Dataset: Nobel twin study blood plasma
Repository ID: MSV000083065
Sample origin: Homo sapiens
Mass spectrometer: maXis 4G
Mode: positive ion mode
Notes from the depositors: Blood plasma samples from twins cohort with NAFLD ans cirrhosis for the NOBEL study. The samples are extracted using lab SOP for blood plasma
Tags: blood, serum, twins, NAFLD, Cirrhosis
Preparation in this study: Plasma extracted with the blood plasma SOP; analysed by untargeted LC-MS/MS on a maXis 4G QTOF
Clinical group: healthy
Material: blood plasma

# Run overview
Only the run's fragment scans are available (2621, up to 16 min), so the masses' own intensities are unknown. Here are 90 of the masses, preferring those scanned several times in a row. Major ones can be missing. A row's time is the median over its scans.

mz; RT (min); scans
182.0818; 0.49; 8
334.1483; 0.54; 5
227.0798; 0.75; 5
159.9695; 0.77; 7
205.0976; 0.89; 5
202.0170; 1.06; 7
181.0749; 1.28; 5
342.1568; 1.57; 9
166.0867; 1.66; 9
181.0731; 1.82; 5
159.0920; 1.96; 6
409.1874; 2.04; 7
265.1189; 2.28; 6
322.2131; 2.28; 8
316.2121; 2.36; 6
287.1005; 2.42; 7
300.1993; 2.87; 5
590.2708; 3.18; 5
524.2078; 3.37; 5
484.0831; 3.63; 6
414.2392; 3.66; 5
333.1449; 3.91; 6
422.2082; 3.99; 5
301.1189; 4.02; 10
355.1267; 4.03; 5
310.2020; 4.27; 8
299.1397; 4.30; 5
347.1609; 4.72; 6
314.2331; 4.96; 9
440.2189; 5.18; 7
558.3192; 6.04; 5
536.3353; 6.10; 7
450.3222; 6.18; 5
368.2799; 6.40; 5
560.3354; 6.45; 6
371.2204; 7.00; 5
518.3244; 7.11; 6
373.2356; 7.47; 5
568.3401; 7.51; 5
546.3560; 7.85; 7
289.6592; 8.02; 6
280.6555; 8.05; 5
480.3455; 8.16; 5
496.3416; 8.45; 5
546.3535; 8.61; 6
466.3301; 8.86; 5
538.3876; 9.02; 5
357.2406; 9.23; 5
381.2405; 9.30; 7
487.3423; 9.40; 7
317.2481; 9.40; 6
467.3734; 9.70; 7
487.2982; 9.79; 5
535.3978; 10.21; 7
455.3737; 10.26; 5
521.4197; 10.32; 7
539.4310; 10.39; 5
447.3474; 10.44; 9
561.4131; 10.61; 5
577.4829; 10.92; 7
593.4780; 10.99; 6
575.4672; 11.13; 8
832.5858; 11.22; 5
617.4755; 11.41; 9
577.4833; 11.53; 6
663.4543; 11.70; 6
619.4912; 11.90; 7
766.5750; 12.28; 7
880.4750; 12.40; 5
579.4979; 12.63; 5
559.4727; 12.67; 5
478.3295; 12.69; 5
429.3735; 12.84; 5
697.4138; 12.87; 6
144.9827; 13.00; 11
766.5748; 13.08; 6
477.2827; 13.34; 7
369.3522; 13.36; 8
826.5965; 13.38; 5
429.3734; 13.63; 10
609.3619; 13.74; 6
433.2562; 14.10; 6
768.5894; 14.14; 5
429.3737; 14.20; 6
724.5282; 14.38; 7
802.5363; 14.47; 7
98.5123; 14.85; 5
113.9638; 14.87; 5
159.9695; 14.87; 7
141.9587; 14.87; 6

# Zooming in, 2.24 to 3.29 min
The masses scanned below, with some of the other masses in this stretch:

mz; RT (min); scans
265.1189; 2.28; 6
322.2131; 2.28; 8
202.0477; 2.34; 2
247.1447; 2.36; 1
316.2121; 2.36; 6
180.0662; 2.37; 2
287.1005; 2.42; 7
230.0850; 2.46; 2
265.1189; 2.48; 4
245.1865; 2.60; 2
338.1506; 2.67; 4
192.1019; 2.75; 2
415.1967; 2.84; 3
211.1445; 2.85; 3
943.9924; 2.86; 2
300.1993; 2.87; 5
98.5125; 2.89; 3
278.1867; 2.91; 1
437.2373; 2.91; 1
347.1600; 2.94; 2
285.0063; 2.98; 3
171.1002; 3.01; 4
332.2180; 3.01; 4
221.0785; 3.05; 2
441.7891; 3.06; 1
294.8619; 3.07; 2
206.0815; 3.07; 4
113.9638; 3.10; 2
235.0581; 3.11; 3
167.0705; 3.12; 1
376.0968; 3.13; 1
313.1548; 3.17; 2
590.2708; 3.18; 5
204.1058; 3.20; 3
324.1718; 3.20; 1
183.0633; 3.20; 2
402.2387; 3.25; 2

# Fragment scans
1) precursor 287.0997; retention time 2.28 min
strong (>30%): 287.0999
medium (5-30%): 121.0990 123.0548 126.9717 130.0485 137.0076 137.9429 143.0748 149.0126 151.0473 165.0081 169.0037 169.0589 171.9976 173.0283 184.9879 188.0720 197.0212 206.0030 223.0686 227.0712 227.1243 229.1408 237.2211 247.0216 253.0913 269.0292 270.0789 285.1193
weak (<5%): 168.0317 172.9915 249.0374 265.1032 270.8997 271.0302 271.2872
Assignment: Best ion formula, uncertain: C13H16N2NaO4+. This scan alone may not settle the call.

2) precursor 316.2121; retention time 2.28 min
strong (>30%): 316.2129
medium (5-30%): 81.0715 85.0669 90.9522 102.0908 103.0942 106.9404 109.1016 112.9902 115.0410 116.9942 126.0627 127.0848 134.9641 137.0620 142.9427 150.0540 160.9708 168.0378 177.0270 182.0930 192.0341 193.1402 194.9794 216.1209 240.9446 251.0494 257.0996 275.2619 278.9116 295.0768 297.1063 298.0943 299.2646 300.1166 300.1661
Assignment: Best ion formula, uncertain: C16H30NO5+. This scan alone may not settle the call.

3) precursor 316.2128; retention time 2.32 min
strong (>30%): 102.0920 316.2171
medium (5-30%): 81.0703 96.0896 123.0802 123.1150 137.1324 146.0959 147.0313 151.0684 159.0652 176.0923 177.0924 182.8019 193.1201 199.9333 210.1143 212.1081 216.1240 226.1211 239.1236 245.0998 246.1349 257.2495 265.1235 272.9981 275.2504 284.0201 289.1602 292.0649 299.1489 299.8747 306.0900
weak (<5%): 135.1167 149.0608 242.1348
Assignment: Fragments with one fitting formula: 137.1324 C10H17+, 135.1167 C10H15+, 102.0920 C5H12NO+, 81.0703 C6H9+. Formula candidates: C16H30NO5+ 0.40. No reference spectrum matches.

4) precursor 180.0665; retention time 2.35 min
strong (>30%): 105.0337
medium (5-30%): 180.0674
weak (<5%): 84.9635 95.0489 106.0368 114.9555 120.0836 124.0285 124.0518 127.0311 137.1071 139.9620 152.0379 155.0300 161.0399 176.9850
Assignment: Composition C9H10NO3+; not identified further. This scan alone may not settle the call.
Annotated peaks:
105.0337 C7H5O+ (loss of C2H5NO2)
180.0674 precursor

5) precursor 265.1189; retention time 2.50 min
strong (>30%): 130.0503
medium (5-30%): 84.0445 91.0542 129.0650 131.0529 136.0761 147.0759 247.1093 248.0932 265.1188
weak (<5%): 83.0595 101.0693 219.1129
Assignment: Phenylacetylglutamine, C13H16N2O4, [M+H]+, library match (level 2). SMILES NC(=O)CCC(NC(=O)Cc1ccccc1)C(=O)O. Class: Carboxylic acids and derivatives.
Annotated peaks:
83.0595 C4H7N2+ (loss of C9H10O4)
84.0445 C4H6NO+ (loss of C9H11NO3)
91.0542 C7H7+ benzyl/tropylium
129.0650 C5H9N2O2+ (loss of C8H8O2)
130.0503 C5H8NO3+ from *C(CCC(N)=O)C(=O)O
136.0761 C8H10NO+ from *NC(=O)Cc1ccccc1
147.0759 C5H11N2O3+ from *NC(CCC(N)=O)C(=O)O
219.1129 C12H15N2O2+ (loss of CH2O2)
265.1188 precursor

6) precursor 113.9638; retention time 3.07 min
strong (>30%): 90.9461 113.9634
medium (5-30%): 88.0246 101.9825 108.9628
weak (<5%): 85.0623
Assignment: Likely inorganic or metal-containing ion.

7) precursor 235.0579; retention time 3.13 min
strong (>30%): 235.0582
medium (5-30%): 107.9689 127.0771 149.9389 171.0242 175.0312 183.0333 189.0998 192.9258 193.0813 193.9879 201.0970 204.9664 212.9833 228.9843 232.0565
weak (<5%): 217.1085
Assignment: Composition C10H12NaO5+; not identified further. Another ion of the same compound would help confirm this.

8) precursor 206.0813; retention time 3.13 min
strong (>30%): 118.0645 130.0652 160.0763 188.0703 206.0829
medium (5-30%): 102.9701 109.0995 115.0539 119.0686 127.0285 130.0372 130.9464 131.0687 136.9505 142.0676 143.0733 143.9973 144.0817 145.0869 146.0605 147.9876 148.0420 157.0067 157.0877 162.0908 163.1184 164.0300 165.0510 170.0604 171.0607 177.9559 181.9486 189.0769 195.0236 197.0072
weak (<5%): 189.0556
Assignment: [M+H]+ of C11H11NO3; probably Indolelactic acid, O=C(O)C(O)Cc1c[nH]c2ccccc12 or a near isomer. Likely class: Indoles and derivatives.
Annotated peaks:
115.0539 C9H7+ (loss of C2H5NO3)
118.0645 C8H8N+ (loss of C3H4O3)
130.0652 C9H8N+ (loss of C2H4O3)
144.0817 C10H10N+ (loss of CH2O3)
146.0605 C9H8NO+ (loss of C2H4O2)
160.0763 C10H10NO+ (loss of CH2O2)
162.0908 C10H12NO+ (loss of CO2)
170.0604 C11H8NO+ (loss of 2 H2O)
188.0703 C11H10NO2+ (loss of H2O)
189.0556 C11H9O3+ (loss of NH3)
206.0829 precursor
Chance of each structure for C11H11NO3 [M+H]+:
Indolelactic acid, O=C(O)C(O)Cc1c[nH]c2ccccc12, p=0.42
not listed, p=0.58

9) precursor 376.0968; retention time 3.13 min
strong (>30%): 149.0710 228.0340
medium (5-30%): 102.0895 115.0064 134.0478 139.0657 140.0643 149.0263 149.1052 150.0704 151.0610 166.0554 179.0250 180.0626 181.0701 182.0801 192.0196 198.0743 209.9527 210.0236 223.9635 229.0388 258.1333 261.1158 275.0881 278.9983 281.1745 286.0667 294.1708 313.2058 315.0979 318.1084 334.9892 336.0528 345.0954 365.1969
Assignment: [M+H]+ of C17H17N3O5S; best candidate, uncertain: COc1ccc2nc(S(=O)Cc3ncc(C(=O)O)c(OC)c3C)[nH]c2c1. Likely class: Benzimidazoles.
Annotated peaks:
149.0263 C5H9O3S+
149.0710 C8H9N2O+
151.0610 C5H11O5+
180.0626 C4H10N3O5+ (loss of C13H8S)
315.0979 C16H15N2O5+ (loss of CH3NS)
318.1084 C15H16N3O5+ (loss of C2H2S)
Chance of each structure for C17H17N3O5S [M+H]+:
COc1ccc2nc(S(=O)Cc3ncc(C(=O)O)c(OC)c3C)[nH]c2c1, p=0.51
not listed, p=0.49

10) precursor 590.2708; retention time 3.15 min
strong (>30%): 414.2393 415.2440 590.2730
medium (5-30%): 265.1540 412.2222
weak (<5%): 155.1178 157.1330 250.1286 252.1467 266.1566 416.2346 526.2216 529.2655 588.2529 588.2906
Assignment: Tentatively Cc1cccc(C)c1NC(=O)CN1CCN(CC(O)COc2ccccc2OC2OC(C(=O)O)C(O)C(O)C2O)CC1 or a related isomer (C29H39N3O10, [M+H]+).
Annotated peaks:
265.1540 C14H21N2O3+
412.2222 C23H30N3O4+ (loss of C6H10O6)
414.2393 C23H32N3O4+ (loss of C6H8O6)
416.2346 C26H30N3O2+
590.2730 precursor

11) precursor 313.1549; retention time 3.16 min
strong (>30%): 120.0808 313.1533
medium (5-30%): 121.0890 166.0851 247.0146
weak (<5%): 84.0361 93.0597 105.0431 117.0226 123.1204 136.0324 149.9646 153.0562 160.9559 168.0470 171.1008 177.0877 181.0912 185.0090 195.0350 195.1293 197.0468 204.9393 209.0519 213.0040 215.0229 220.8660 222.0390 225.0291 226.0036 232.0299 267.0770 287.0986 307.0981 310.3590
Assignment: Tentatively Phe-Phe, NC(Cc1ccccc1)C(=O)NC(Cc1ccccc1)C(=O)O or a related isomer (C18H20N2O3, [M+H]+).
Annotated peaks:
120.0808 C8H10N+ (loss of C10H11NO3)
313.1533 precursor

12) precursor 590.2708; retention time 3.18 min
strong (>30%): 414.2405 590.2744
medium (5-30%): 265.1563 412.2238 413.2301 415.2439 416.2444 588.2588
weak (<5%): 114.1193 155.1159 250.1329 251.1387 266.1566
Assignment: Tentatively Cc1cccc(C)c1NC(=O)CN1CCN(CC(O)COc2ccccc2OC2OC(C(=O)O)C(O)C(O)C2O)CC1 or a related isomer (C29H39N3O10, [M+H]+).
Annotated peaks:
412.2238 C23H30N3O4+ (loss of C6H10O6)
590.2744 precursor

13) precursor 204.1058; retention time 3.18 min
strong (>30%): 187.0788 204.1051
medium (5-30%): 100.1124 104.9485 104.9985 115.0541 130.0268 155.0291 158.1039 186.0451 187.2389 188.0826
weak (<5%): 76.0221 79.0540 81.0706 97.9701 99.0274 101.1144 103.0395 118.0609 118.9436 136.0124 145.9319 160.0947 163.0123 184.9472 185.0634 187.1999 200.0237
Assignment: Best ion formula, uncertain: C9H18NO2S+.

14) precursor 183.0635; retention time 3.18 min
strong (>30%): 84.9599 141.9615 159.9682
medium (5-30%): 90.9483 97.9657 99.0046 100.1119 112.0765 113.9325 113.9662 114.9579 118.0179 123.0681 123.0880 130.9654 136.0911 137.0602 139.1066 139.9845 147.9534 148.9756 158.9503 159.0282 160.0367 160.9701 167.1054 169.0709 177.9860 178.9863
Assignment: Likely inorganic or metal-containing ion. This scan alone may not settle the call.

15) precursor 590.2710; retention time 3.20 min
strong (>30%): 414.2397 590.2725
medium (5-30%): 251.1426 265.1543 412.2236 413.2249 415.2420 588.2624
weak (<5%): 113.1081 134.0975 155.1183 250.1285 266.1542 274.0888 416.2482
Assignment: Tentatively Cc1cccc(C)c1NC(=O)CN1CCN(CC(O)COc2ccccc2OC2OC(C(=O)O)C(O)C(O)C2O)CC1 or a related isomer (C29H39N3O10, [M+H]+).
Annotated peaks:
155.1183 C8H15N2O+
251.1426 C18H19O+
265.1543 C14H21N2O3+
412.2236 C23H30N3O4+ (loss of C6H10O6)
414.2397 C23H32N3O4+ (loss of C6H8O6)
590.2725 precursor

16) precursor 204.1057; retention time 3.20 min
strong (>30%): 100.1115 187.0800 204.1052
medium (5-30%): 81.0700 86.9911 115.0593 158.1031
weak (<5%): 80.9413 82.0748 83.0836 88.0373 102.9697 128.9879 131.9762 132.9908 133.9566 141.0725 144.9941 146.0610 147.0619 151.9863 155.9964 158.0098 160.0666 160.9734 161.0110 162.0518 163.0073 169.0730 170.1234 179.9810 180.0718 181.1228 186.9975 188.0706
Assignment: Best ion formula, uncertain: C9H18NO2S+.

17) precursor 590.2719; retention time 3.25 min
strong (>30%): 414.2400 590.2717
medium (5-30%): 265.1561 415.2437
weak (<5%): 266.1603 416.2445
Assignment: Tentatively Cc1cccc(C)c1NC(=O)CN1CCN(CC(O)COc2ccccc2OC2OC(C(=O)O)C(O)C(O)C2O)CC1 or a related isomer (C29H39N3O10, [M+H]+).
Annotated peaks:
265.1561 C14H21N2O3+
414.2400 C23H32N3O4+ (loss of C6H8O6)
590.2717 precursor

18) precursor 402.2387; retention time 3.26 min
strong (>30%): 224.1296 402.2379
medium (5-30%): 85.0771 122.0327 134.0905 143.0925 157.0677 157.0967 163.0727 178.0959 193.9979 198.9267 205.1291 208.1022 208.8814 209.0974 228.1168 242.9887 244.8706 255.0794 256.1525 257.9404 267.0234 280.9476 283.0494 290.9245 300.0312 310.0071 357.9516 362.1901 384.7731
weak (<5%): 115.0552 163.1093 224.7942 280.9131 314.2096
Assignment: Best ion formula, uncertain: C22H32N3O4+.

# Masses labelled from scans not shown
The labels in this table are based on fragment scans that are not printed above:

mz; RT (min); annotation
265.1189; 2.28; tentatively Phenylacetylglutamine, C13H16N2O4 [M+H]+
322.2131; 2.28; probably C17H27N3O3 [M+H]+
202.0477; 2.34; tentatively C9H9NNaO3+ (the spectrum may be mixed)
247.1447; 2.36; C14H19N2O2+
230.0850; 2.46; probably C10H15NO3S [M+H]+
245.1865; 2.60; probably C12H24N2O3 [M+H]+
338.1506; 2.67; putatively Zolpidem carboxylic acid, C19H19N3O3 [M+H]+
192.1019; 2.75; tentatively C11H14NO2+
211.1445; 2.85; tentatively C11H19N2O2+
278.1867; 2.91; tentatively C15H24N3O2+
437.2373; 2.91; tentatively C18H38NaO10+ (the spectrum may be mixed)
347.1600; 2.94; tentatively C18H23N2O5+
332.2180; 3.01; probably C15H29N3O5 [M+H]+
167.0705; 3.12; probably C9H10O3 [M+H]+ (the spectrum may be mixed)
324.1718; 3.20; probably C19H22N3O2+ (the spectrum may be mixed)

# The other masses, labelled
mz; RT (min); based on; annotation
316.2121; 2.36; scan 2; tentatively C16H30NO5+
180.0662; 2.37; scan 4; probably C9H10NO3+
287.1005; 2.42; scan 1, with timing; probably [M+Na]+ of the molecule that gives 265.1189 (putatively Phenylacetylglutamine)
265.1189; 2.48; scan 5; putatively Phenylacetylglutamine, C13H16N2O4 [M+H]+
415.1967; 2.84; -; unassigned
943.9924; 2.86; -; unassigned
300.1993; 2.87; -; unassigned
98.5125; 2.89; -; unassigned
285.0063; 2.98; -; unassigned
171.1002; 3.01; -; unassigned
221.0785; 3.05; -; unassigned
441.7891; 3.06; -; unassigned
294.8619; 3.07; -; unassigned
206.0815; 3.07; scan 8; likely Indolelactic acid or an isomer, C11H11NO3 [M+H]+
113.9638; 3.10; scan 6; probably an inorganic or metal-containing ion
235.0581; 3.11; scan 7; probably C10H12NaO5+
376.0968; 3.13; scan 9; tentatively COc1ccc2nc(S(=O)Cc3ncc(C(=O)O)c(OC)c3C)[nH]c2c1, C17H17N3O5S [M+H]+
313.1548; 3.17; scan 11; tentatively Phe-Phe or an isomer, C18H20N2O3 [M+H]+
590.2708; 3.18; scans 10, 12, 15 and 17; tentatively Cc1cccc(C)c1NC(=O)CN1CCN(CC(O)COc2ccccc2OC2OC(C(=O)O)C(O)C(O)C2O)CC1 or an isomer, C29H39N3O10 [M+H]+
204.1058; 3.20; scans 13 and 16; tentatively C9H18NO2S+
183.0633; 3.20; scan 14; probably an inorganic or metal-containing ion
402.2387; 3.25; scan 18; tentatively C22H32N3O4+

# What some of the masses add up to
- At 2.48 min, 2 masses probably come from one molecule, putatively Phenylacetylglutamine (C13H16N2O4): 265.1189 [M+H]+ and 287.1005 [M+Na]+.